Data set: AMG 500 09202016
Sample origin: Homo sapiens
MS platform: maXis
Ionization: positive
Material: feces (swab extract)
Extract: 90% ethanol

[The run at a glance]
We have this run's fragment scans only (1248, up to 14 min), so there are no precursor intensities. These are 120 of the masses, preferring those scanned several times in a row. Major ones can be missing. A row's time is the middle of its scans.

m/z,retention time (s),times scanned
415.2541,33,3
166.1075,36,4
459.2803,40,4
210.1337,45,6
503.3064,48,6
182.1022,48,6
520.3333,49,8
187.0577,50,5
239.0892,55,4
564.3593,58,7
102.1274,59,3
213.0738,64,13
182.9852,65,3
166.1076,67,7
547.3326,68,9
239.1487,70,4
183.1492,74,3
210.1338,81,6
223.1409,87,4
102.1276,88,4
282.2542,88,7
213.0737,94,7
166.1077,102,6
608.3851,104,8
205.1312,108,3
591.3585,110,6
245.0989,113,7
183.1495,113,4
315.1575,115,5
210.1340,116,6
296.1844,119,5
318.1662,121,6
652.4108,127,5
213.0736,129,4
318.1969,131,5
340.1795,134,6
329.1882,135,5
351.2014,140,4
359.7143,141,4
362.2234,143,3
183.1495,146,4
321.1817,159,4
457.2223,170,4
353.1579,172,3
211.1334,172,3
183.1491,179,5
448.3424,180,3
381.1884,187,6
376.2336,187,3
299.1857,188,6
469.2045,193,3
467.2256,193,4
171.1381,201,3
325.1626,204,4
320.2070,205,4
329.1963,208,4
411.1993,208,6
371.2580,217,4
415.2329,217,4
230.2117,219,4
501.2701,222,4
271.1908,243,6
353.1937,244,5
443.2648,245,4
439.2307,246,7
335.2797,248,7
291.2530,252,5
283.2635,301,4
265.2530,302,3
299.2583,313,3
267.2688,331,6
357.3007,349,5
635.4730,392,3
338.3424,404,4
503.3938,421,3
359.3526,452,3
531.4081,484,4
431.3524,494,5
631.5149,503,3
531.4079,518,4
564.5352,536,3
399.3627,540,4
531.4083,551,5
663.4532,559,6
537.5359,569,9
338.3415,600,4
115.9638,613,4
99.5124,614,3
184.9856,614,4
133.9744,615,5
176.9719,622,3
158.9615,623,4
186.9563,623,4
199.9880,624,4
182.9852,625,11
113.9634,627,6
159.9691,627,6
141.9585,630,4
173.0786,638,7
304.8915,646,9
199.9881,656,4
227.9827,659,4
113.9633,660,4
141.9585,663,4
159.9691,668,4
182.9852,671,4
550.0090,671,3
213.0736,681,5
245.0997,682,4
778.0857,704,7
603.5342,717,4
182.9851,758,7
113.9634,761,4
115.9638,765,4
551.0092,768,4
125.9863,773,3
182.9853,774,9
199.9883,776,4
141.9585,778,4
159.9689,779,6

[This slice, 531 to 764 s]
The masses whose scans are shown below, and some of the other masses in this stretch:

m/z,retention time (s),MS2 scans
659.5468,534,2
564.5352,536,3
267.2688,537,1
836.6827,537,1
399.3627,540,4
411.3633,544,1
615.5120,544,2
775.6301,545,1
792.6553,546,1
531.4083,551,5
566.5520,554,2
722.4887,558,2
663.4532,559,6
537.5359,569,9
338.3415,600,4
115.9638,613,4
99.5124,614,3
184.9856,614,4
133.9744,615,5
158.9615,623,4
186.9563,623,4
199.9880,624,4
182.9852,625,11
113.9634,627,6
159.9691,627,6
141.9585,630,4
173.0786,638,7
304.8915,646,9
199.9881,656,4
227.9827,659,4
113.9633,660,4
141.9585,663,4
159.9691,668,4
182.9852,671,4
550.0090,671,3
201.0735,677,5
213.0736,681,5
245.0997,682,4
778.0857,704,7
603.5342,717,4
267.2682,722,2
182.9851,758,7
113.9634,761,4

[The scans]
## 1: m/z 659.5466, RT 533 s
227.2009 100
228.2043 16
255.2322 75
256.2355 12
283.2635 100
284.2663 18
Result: The ion is C38H75O8+. This ion alone may not settle the call.
Annotated peaks:
- m/z 227.2009 C14H27O2+
- m/z 255.2322 C16H31O2+
- m/z 283.2635 C18H35O2+

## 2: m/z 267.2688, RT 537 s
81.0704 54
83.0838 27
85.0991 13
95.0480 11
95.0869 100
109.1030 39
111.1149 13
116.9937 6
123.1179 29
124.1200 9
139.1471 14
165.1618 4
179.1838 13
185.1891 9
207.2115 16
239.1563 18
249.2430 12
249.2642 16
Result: Tentative composition C18H35O+.

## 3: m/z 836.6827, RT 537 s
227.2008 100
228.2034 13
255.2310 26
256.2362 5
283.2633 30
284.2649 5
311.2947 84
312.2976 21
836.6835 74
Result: [M+NH4]+ of C46H90O11; a weak lead is CCCCCCCCCCCCCCCCCC(=O)OCCOCCOCCOCCOCCOCCOCCOCCOC(=O)CCCCCCCCCCC or something close to it.
Annotated peaks:
- m/z 227.2008 C14H27O2+
- m/z 255.2310 C16H31O2+
- m/z 283.2633 C18H35O2+
- m/z 311.2947 C20H39O2+
- m/z 836.6835 precursor

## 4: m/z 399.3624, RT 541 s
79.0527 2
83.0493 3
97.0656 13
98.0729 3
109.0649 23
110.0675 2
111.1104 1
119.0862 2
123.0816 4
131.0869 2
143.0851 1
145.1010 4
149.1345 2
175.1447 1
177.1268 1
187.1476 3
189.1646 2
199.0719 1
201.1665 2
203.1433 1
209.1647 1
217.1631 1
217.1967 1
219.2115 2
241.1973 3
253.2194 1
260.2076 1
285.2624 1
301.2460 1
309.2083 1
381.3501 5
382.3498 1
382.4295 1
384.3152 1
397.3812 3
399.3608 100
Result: Ion C28H47O+, likely [M+H]+ of C28H46O; structure open. Likely class: Steroids and steroid derivatives.
Annotated peaks:
- m/z 83.0493 C5H7O+
- m/z 97.0656 C6H9O+
- m/z 109.0649 C7H9O+
- m/z 119.0862 C9H11+
- m/z 143.0851 C11H11+
- m/z 145.1010 C11H13+
- m/z 177.1268 C12H17O+
- m/z 187.1476 C14H19+
- m/z 189.1646 C14H21+
- m/z 203.1433 C14H19O+
- m/z 219.2115 C16H27+
- m/z 399.3608 precursor
Chance of each structure for C28H46O [M+H]+:
- CCC(C)CCCC(C)C1CCC2C3CCC4=CC(=O)CCC4(C)C3CCC12C, p=0.22
- campest-4-en-3-one, CC(C)C(C)CCC(C)C1CCC2C3CCC4=CC(=O)CCC4(C)C3CCC12C, p=0.08
- Dihydrotachysterol, CC1CCC(O)CC1=CC=C1CCCC2(C)C1CCC2C(C)C=CC(C)C(C)C, p=0.05
- CC(C)CCCC(C)C1CCC2C3C(C)CC4=CC(=O)CCC4(C)C3CCC12C, p=0.04
- CCC(CCCC(C)C)C1CCC2C3CCC4=CC(=O)CCC4(C)C3CCC12C, p=0.04
- not listed, p=0.57

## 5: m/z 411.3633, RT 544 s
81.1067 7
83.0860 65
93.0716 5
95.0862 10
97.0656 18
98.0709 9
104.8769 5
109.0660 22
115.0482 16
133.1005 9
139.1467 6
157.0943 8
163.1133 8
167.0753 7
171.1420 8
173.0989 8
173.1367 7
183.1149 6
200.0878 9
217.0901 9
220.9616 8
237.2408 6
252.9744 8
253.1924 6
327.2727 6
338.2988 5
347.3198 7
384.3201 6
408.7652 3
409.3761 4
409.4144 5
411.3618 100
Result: Tentative composition C29H47O+. This scan alone may not settle the call.

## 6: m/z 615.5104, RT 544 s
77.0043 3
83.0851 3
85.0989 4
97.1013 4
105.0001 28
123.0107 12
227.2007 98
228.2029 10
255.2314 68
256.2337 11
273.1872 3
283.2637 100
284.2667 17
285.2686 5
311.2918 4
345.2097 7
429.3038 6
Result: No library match. Ranked ion formulas (unconfirmed): C38H67N2O4+ 0.30.

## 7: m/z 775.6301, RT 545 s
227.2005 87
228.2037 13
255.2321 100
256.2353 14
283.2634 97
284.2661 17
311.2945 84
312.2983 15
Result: Tentative composition C44H87O10+. This ion alone may not settle the call.
Annotated peaks:
- m/z 227.2005 C14H27O2+
- m/z 255.2321 C16H31O2+
- m/z 283.2634 C18H35O2+
- m/z 311.2945 C20H39O2+

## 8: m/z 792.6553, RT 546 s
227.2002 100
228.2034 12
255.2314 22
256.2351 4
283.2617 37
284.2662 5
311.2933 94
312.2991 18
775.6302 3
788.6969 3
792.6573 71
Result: [M+NH4]+ of C44H86O10; a weak lead is CCCCCCCCCCCCCCCCCC(=O)OCCOCCOCCOCCOCCOCCOCCOC(=O)CCCCCCCCCCC or something close to it. Likely class: Glycerolipids.
Annotated peaks:
- m/z 227.2002 C14H27O2+
- m/z 255.2314 C16H31O2+
- m/z 311.2933 C20H39O2+
- m/z 792.6573 precursor

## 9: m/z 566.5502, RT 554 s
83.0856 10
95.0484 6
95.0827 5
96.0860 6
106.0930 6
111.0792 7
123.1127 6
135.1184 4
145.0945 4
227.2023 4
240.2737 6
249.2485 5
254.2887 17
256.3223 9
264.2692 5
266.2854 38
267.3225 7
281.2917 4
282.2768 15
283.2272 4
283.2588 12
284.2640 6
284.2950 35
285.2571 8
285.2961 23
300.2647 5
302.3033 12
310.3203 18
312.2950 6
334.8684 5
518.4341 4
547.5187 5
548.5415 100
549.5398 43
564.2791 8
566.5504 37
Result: The ion is C36H72NO3+. This scan alone may not settle the call.

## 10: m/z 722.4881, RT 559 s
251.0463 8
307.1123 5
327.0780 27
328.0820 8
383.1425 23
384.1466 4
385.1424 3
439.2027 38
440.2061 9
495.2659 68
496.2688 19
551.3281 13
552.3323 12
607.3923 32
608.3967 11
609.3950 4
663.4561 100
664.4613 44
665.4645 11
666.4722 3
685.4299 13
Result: Tentative composition C44H69NO5P+.
Annotated peaks:
- m/z 251.0463 C12H12O4P+
- m/z 307.1123 C23H15O+
- m/z 327.0780 C18H16O4P+
- m/z 439.2027 C26H32O4P+
- m/z 495.2659 C30H40O4P+
- m/z 551.3281 C34H48O4P+
- m/z 607.3923 C38H56O4P+

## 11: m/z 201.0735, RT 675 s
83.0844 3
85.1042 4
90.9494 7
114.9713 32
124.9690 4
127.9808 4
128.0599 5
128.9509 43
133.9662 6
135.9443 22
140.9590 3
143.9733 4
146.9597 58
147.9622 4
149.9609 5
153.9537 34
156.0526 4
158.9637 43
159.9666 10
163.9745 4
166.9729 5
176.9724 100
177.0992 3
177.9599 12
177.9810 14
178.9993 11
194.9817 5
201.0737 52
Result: Reads as inorganic or metal-containing ion.

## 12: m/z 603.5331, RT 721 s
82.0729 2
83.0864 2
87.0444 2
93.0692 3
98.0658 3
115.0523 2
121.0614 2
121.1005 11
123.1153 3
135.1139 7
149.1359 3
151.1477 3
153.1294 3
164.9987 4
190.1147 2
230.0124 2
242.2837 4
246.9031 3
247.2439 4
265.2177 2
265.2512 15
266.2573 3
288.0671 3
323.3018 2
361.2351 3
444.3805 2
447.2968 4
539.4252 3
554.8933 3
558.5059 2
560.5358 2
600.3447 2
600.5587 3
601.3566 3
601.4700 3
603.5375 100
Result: Tentative composition C39H71O4+. This scan alone may not settle the call.

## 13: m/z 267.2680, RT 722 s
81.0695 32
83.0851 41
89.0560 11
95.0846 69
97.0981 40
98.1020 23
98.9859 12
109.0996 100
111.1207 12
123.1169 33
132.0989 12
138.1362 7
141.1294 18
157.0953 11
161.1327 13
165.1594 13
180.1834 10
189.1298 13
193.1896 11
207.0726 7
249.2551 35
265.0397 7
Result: Tentative composition C18H35O+. May be an in-source fragment. Some main peaks are unassigned, so the spectrum may be mixed.

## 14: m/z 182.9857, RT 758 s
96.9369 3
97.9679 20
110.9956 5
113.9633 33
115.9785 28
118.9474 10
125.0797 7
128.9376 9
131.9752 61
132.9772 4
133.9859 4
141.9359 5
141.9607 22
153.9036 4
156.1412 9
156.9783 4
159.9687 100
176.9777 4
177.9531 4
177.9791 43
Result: Reads as inorganic or metal-containing ion.

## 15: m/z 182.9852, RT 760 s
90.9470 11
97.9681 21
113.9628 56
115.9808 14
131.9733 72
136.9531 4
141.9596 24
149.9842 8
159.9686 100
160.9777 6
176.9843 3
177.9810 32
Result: Reads as inorganic or metal-containing ion.

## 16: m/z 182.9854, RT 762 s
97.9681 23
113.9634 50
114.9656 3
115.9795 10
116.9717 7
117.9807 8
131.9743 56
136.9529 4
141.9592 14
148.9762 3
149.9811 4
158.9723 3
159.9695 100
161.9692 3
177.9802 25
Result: Reads as inorganic or metal-containing ion.

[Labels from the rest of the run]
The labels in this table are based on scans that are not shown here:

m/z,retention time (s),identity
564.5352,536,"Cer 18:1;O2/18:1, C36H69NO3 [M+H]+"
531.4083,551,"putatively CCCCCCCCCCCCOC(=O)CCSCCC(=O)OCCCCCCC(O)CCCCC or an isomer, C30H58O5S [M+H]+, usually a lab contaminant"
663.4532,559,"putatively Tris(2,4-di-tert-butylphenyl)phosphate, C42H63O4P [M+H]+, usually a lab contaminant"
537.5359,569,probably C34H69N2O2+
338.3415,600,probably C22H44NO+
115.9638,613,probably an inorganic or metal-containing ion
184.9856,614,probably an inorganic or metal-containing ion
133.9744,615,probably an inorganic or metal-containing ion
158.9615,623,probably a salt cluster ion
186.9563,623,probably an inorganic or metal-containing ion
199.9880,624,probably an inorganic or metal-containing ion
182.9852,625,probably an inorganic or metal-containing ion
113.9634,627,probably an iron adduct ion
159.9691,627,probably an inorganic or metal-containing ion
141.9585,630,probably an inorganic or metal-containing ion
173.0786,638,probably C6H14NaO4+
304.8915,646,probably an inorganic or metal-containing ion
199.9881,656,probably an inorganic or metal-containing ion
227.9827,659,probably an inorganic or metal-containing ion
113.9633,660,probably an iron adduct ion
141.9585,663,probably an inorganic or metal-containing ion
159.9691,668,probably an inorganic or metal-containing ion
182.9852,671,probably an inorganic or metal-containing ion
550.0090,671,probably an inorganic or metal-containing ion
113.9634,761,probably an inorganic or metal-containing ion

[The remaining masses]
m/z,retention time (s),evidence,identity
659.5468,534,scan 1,probably C38H75O8+
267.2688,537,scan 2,tentatively C18H35O+
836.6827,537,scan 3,"tentatively CCCCCCCCCCCCCCCCCC(=O)OCCOCCOCCOCCOCCOCCOCCOCCOC(=O)CCCCCCCCCCC or an isomer, C46H90O11 [M+NH4]+, usually a lab contaminant"
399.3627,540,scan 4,probably C28H46O [M+H]+
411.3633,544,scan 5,tentatively C29H47O+
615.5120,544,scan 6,unknown
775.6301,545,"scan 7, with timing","probably [M+H]+ of the molecule that gives 792.6553 (C44H86O10), usually a lab contaminant"
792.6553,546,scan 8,"tentatively CCCCCCCCCCCCCCCCCC(=O)OCCOCCOCCOCCOCCOCCOCCOC(=O)CCCCCCCCCCC or an isomer, C44H86O10 [M+NH4]+, usually a lab contaminant"
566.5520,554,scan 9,probably C36H72NO3+
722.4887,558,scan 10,tentatively C44H69NO5P+
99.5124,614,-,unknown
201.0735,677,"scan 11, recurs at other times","probably an inorganic or metal-containing ion (perhaps background, or a peak's tail)"
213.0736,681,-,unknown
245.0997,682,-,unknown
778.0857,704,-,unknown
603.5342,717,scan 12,tentatively C39H71O4+
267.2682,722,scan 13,tentatively C18H35O+ (the spectrum may be mixed)
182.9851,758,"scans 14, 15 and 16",probably an inorganic or metal-containing ion

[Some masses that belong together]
- At 546 s, 2 masses probably come from one molecule, tentatively CCCCCCCCCCCCCCCCCC(=O)OCCOCCOCCOCCOCCOCCOCCOC(=O)CCCCCCCCCCC or an isomer (C44H86O10), usually a lab contaminant: 792.6553 [M+NH4]+ and 775.6301 [M+H]+.